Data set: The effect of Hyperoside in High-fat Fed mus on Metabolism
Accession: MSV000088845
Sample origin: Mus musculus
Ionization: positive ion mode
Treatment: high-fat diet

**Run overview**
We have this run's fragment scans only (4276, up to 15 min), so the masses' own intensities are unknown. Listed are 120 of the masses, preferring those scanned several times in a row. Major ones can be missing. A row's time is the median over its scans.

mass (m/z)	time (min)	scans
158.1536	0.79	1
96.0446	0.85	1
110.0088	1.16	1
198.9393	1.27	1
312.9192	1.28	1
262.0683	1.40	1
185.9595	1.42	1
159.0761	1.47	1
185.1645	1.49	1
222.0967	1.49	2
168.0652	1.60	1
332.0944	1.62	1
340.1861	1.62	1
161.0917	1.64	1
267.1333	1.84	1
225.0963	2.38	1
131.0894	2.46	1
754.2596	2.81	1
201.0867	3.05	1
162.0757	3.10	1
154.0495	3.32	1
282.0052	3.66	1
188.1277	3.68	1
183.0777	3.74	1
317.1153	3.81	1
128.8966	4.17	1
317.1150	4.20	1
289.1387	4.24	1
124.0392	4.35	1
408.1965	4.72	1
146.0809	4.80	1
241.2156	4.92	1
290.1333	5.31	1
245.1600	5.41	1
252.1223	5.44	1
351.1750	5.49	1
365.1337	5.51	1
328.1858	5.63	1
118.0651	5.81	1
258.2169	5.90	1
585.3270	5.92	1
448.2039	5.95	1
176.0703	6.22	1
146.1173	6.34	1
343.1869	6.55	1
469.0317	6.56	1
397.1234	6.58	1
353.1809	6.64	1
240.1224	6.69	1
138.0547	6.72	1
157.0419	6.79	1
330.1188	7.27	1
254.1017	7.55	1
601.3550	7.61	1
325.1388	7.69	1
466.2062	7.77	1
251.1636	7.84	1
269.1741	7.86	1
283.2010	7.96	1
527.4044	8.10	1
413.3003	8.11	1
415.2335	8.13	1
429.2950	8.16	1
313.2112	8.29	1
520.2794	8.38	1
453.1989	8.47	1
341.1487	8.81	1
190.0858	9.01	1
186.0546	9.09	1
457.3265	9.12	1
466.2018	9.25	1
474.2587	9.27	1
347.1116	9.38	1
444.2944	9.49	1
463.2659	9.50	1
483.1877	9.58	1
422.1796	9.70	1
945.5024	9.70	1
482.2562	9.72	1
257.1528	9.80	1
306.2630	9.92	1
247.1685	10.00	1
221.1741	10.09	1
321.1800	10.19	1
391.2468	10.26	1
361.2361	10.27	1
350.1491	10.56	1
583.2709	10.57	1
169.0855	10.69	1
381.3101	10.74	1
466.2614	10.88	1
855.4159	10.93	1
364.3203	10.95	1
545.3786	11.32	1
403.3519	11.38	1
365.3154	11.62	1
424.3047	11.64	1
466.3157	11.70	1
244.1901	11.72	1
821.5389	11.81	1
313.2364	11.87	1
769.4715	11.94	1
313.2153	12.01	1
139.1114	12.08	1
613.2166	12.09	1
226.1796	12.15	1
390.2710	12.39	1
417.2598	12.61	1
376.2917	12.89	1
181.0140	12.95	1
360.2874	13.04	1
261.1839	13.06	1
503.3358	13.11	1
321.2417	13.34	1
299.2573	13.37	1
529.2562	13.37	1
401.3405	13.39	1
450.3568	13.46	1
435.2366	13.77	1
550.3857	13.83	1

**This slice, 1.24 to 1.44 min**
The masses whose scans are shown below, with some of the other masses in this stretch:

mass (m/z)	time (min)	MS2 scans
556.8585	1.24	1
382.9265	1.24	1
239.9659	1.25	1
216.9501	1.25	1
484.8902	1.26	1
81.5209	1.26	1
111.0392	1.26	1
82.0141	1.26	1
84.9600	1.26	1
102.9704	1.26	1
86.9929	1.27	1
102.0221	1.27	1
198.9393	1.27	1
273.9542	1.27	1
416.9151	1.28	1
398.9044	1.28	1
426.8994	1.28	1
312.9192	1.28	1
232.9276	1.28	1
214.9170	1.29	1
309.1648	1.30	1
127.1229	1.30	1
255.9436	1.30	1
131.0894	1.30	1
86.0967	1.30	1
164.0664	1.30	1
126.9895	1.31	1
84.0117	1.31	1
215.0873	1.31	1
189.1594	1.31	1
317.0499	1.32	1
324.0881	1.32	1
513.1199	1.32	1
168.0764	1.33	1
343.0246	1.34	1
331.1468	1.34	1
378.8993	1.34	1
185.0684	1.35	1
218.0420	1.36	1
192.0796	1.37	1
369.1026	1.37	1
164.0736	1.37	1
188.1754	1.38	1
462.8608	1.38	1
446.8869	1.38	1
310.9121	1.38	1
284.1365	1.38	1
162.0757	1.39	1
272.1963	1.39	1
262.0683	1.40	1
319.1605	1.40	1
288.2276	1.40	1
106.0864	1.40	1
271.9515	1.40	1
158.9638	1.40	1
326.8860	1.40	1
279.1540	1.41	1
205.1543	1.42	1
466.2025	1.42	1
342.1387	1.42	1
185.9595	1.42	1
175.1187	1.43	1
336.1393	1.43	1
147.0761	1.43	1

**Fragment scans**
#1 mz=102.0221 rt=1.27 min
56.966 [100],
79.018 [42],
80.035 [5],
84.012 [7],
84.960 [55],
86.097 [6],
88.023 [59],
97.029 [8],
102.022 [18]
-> Mass differences fit C2H7N to 56.966.

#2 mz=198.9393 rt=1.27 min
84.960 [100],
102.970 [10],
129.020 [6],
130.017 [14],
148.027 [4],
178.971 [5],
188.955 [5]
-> Reads as inorganic or metal-containing ion.

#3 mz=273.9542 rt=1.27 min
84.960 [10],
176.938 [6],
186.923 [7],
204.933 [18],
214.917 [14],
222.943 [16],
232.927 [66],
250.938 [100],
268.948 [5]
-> Reads as inorganic or metal-containing ion.

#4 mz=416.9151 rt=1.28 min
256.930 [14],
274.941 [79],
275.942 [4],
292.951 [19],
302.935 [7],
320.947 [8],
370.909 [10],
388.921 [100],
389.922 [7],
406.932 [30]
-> Reads as inorganic or metal-containing ion.

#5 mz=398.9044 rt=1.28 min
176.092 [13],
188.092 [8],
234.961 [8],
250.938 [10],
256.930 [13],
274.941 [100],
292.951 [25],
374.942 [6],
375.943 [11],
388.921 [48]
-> Reads as inorganic or metal-containing ion.

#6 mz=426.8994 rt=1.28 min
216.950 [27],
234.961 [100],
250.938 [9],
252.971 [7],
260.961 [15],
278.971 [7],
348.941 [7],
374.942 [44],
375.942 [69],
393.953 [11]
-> Reads as inorganic or metal-containing ion.

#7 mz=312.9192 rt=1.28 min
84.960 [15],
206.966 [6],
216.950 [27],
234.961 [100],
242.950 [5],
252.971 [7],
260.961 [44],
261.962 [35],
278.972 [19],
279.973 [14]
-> Reads as inorganic or metal-containing ion.

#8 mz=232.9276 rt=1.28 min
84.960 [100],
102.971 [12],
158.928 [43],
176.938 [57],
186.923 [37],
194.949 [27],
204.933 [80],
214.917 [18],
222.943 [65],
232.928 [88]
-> Reads as inorganic or metal-containing ion.

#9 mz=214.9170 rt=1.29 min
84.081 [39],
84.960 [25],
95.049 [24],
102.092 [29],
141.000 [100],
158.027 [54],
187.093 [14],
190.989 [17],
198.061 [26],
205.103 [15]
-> Unknown.

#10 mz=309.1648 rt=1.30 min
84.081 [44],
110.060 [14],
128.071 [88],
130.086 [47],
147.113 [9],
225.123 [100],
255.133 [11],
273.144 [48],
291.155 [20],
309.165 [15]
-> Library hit: fructosyl-lysine; C12H24N2O7; [M+H]+; C(O)C(O)C(O)C(O)C(=O)CNCCCCC(N)C(=O)O. Belongs to Organic acids and derivatives / Carboxylic acids and derivatives.
Peaks: 84.081: C5H10N+; 110.060: C6H8NO+; 128.071: C6H10NO2+ (loss of C6H15NO5); 130.086: C6H12NO2+ (loss of C6H13NO5); 147.113: C6H15N2O2+ (loss of C6H10O5); 225.123: C11H17N2O3+; 255.133: C12H19N2O4+ (loss of 3 H2O); 273.144: C12H21N2O5+ (loss of 2 H2O); 291.155: C12H23N2O6+ (loss of H2O); 309.165: precursor

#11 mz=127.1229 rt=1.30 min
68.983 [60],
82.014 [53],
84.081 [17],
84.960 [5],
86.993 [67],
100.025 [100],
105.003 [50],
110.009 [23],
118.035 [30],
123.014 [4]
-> Best ion formula, uncertain: C7H15N2+. This ion alone may not settle the call. Much of the strong signal is not assigned to this ion.

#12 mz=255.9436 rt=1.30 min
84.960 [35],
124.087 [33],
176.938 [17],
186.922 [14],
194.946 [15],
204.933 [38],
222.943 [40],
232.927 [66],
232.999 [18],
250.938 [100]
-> Reads as inorganic or metal-containing ion.

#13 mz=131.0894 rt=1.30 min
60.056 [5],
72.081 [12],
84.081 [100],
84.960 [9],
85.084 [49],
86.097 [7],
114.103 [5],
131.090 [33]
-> No confident match or formula.

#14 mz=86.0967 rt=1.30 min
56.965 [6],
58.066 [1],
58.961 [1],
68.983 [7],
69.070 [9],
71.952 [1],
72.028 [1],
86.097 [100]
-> Ion formula C5H12N+; adduct and structure open.

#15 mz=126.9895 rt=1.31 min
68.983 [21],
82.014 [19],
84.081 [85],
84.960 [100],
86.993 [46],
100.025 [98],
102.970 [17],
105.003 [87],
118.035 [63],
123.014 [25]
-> No confident match or formula.

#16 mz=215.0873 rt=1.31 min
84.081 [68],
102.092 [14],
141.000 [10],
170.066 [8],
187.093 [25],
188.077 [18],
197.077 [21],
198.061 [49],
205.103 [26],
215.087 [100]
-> Mass differences fit NH3 to 198.061, H2O to 197.077, HCN to 188.077, CO to 187.093. By mass alone: 84.081 C5H10N+. Commonly read as 84.081 (lysine or pipecolate immonium), though other structures fit.

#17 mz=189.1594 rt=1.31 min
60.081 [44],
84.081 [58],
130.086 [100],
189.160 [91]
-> Ion formula C9H21N2O2+; adduct and structure open. Class: Carboxylic acids and derivatives.
Peaks: 60.081: C3H10N+ (loss of C6H11NO2); 84.081: C5H10N+ (loss of C4H11NO2); 130.086: C6H12NO2+ (loss of C3H9N); 189.160: precursor

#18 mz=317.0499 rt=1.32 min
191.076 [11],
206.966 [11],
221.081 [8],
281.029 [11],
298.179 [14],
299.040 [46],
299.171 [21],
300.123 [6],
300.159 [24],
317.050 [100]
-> Mass differences fit H2O to 299.040, 2 H2O to 281.029.

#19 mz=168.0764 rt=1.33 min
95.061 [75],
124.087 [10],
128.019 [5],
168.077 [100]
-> Likely Spinacine, O=C(O)C1Cc2[nH]cnc2CN1 (C7H9N3O2, [M+H]+). Class: Carboxylic acids and derivatives.
Peaks: 95.061: C5H7N2+ (loss of C2H3NO2); 124.087: C6H10N3+ (loss of CO2); 168.077: precursor
Candidates for C7H9N3O2 [M+H]+, with the chance of each: Spinacine, O=C(O)C1Cc2[nH]cnc2CN1 0.85; not listed 0.15

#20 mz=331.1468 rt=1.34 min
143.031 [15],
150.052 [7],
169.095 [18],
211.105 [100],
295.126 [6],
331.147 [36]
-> Elutes with scan 10, and the two masses fit one molecule, C12H24N2O7, as [M+H]+ there and [M+Na]+ here. The ion is then C12H24N2NaO7+.
Peaks: 143.031: C4H8NaO4+ (loss of C8H16N2O3); 150.052: C6H9NNaO2+ (loss of C6H15NO5); 169.095: C6H14N2NaO2+ (loss of C6H10O5); 211.105: C8H16N2NaO3+ (loss of C4H8O4); 331.147: precursor
Candidates for C12H24N2O7 [M+Na]+, with the chance of each: NC(CCCCNC(C=O)C(O)C(O)C(O)CO)C(=O)O 0.16; NC(CCCCNC1OC(CO)C(O)C(O)C1O)C(=O)O 0.08; NCCCCC(NC(C=O)C(O)C(O)C(O)CO)C(=O)O (in silico) 0.05; Glucoselysine, NC(CCCCNC1C(O)OC(CO)C(O)C1O)C(=O)O 0.03; not listed 0.68

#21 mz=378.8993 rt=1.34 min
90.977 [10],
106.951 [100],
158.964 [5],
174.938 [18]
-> Reads as inorganic or metal-containing ion.

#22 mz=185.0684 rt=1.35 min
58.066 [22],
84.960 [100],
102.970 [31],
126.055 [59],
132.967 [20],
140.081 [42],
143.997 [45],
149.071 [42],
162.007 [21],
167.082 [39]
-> By mass alone: 126.055 C6H8NO2+.

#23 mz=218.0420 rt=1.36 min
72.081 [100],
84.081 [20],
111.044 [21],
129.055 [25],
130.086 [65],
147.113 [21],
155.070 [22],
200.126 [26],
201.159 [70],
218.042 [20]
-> By mass alone: 111.044 C6H7O2+.

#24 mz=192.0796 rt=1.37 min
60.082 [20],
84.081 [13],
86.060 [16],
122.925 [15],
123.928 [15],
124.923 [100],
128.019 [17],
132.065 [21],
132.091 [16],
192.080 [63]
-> By mass alone: 86.060 C4H8NO+, 84.081 C5H10N+.

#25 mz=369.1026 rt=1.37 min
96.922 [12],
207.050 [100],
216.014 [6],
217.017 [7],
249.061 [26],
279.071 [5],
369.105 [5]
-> Ion formula C12H23KN2NaO7+; adduct and structure open. This ion alone may not settle the call.
Peaks: 207.050: C6H13KN2NaO2+ (loss of C6H10O5); 249.061: C8H15KN2NaO3+ (loss of C4H8O4); 279.071: C9H17KN2NaO4+ (loss of C3H6O3); 369.105: precursor

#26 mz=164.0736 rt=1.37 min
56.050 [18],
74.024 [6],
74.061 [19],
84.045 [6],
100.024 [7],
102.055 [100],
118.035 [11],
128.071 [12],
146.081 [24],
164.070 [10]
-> Likely S-methylmethionine, C[S+](C)CCC(N)C(=O)O (C6H14NO2S, [M]+). Class: Carboxylic acids and derivatives.
Peaks: 56.050: C3H6N+ (loss of C3H8O2S); 74.024: C2H4NO2+ (loss of C4H10S); 74.061: C3H8NO+ (loss of C3H6OS); 84.045: C4H6NO+; 102.055: C4H8NO2+ (loss of C2H6S); 128.071: C6H10NO2+
Candidates for C6H14NO2S [M]+, with the chance of each: S-methylmethionine, C[S+](C)CCC(N)C(=O)O 0.86; not listed 0.14

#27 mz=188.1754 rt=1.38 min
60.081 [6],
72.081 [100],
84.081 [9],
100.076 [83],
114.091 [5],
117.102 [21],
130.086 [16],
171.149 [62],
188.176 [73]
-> Level 2: N1-Acetylspermidine | C9H21N3O | [M+H]+ | CC(=O)NCCCNCCCCN. Compound class: Carboximidic acids and derivatives.
Peaks: 72.081: C4H10N+ (loss of C5H12N2O); 84.081: C5H10N+ (loss of C4H12N2O); 100.076: C5H10NO+ (loss of C4H12N2); 114.091: C6H12NO+ (loss of C3H10N2); 117.102: C5H13N2O+ (loss of C4H9N); 171.149: C9H19N2O+ (loss of NH3); 188.176: precursor

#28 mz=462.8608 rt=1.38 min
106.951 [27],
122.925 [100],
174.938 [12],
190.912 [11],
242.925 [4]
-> Reads as inorganic or metal-containing ion.

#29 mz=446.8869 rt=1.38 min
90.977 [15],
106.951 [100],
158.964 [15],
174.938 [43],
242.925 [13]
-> Reads as inorganic or metal-containing ion.

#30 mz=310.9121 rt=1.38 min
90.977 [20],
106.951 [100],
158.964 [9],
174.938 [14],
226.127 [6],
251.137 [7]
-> Reads as inorganic or metal-containing ion.

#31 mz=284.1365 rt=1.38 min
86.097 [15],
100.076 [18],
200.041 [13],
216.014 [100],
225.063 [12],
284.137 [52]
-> Mass differences fit C3H9N to 225.063. By mass alone: 100.076 C5H10NO+, 86.097 C5H12N+.

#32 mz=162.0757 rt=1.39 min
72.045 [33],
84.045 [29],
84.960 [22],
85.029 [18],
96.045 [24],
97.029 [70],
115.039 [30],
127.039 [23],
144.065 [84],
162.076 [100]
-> Mass differences fit H2O to 144.065, H2O + NH3 to 127.039. By mass alone: 144.065 C6H10NO3+, 115.039 C5H7O3+, 96.045 C5H6NO+, 85.029 C4H5O2+, 84.045 C4H6NO+. Commonly read as 84.045 (glutamate or glutamine fragment), though other structures fit.

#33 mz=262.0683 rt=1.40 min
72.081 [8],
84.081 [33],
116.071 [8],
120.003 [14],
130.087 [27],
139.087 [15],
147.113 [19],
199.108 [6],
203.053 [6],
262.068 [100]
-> By mass alone: 116.071 C5H10NO2+.

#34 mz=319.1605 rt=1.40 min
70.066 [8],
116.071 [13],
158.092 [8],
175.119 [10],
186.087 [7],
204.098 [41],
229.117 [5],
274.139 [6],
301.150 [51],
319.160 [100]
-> Likely formula C12H22N4O6 ([M+H]+, ion C12H23N4O6+). Class: Carboxylic acids and derivatives.
Peaks: 70.066: C4H8N+; 116.071: C5H10NO2+; 158.092: C6H12N3O2+ (loss of C6H11NO4); 175.119: C6H15N4O2+ (loss of C6H8O4); 186.087: C7H12N3O3+ (loss of C5H11NO3); 204.098: C7H14N3O4+ (loss of C5H9NO2); 274.139: C11H20N3O5+ (loss of CH3NO); 301.150: C12H21N4O5+ (loss of H2O); 319.160: precursor
Candidates for C12H22N4O6 [M+H]+, with the chance of each: Imidazolone A, NC(CCCN=C1NC(=O)C(CC(O)C(O)CO)N1)C(=O)O 0.32; NC1=NC(CC(O)C(O)CO)C(=O)N1CCCC(N)C(=O)O 0.09; N=C1NC(=O)C(CC(O)C(O)CO)N1CCCC(N)C(=O)O 0.07; CC1(O)NC(=NCCCC(N)C(=O)O)NC(C)(C(=O)O)C1O 0.04; not listed 0.48

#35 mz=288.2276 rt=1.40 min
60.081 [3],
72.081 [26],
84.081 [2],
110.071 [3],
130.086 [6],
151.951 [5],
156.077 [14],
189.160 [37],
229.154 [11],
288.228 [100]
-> Ion formula C14H30N3O3+; adduct and structure open. Class: Carboxylic acids and derivatives.
Peaks: 60.081: C3H10N+; 72.081: C4H10N+; 84.081: C5H10N+; 110.071: C5H8N3+; 130.086: C6H12NO2+ (loss of C8H18N2O); 156.077: C6H10N3O2+; 189.160: C9H21N2O2+ (loss of C5H9NO); 229.154: C11H21N2O3+ (loss of C3H9N); 288.228: precursor
Candidates for C14H30N3O3 [M]+, with the chance of each: CC(C)C(N)C(=O)NC(CCCC[N+](C)(C)C)C(=O)O (in silico) 0.14; CC(C)C(NC(=O)C(N)CCCC[N+](C)(C)C)C(=O)O (in silico) 0.03; not listed 0.83

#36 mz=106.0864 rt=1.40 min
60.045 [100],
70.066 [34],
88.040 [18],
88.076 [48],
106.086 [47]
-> Ion formula C4H12NO2+; adduct and structure open. Possibly formed in the source.
Peaks: 60.045: C2H6NO+ (loss of C2H6O); 70.066: C4H8N+ (loss of 2 H2O); 88.076: C4H10NO+ (loss of H2O); 106.086: precursor

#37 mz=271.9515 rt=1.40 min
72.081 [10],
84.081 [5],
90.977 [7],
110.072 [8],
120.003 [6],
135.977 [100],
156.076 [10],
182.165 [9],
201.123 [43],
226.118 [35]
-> Not annotated.

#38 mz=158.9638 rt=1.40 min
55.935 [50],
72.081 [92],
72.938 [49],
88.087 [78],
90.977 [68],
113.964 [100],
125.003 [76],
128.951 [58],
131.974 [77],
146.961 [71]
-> Not annotated.

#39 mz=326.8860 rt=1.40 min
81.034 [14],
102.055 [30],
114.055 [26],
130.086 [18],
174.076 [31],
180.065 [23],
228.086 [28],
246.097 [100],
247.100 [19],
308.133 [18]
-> By mass alone: 114.055 C5H8NO2+, 102.055 C4H8NO2+, 81.034 C5H5O+.

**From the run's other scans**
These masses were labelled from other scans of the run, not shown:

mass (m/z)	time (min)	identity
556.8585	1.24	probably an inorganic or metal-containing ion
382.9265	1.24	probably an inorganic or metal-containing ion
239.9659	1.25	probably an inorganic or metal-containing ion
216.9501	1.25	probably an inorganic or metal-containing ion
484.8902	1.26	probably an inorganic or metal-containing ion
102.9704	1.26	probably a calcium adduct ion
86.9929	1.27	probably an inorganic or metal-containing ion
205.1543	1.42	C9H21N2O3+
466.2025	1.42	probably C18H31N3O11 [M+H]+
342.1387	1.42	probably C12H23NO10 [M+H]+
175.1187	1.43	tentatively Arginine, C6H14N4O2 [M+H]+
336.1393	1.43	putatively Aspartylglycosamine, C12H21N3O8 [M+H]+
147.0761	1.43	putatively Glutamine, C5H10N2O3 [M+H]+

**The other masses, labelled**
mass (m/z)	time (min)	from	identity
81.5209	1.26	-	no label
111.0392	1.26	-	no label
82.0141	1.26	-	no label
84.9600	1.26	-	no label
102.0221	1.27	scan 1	no label
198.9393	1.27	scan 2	probably an inorganic or metal-containing ion
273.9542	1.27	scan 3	probably an inorganic or metal-containing ion
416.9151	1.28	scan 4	probably an inorganic or metal-containing ion
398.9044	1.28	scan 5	probably an inorganic or metal-containing ion
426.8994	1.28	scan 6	probably an inorganic or metal-containing ion
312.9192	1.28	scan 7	probably an inorganic or metal-containing ion
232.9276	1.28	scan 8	probably an inorganic or metal-containing ion
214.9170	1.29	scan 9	no label
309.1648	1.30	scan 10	putatively fructosyl-lysine, C12H24N2O7 [M+H]+
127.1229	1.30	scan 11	tentatively C7H15N2+ (the spectrum may be mixed)
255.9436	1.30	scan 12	probably an inorganic or metal-containing ion
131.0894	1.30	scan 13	no label
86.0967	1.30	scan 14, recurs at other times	probably C5H12N+ (perhaps background, or a peak's tail)
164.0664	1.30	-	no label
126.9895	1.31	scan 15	no label
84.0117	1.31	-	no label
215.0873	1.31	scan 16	no label
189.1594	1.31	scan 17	C9H21N2O2+
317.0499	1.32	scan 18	no label
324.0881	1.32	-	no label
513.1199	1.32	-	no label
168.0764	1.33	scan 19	likely Spinacine, C7H9N3O2 [M+H]+
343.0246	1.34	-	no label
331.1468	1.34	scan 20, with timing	probably [M+Na]+ of the molecule that gives 309.1648 (putatively fructosyl-lysine)
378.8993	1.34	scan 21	probably an inorganic or metal-containing ion
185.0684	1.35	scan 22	no label
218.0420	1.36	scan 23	no label
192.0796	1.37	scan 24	no label
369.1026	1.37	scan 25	probably C12H23KN2NaO7+
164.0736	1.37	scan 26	likely S-methylmethionine, C6H14NO2S [M]+
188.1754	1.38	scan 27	putatively N1-Acetylspermidine, C9H21N3O [M+H]+
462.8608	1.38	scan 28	probably an inorganic or metal-containing ion
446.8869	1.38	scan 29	probably an inorganic or metal-containing ion
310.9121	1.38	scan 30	probably an inorganic or metal-containing ion
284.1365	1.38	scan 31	no label
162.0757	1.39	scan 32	no label
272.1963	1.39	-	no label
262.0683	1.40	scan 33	no label
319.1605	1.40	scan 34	probably C12H22N4O6 [M+H]+
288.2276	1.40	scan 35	C14H30N3O3+
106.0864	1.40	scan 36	C4H12NO2+
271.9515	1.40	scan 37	no label
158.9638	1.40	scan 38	no label
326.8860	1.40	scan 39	no label
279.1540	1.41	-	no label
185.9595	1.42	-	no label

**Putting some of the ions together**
- At 1.30 min, 2 masses probably come from one molecule, putatively fructosyl-lysine (C12H24N2O7): 309.1648 [M+H]+ and 331.1468 [M+Na]+.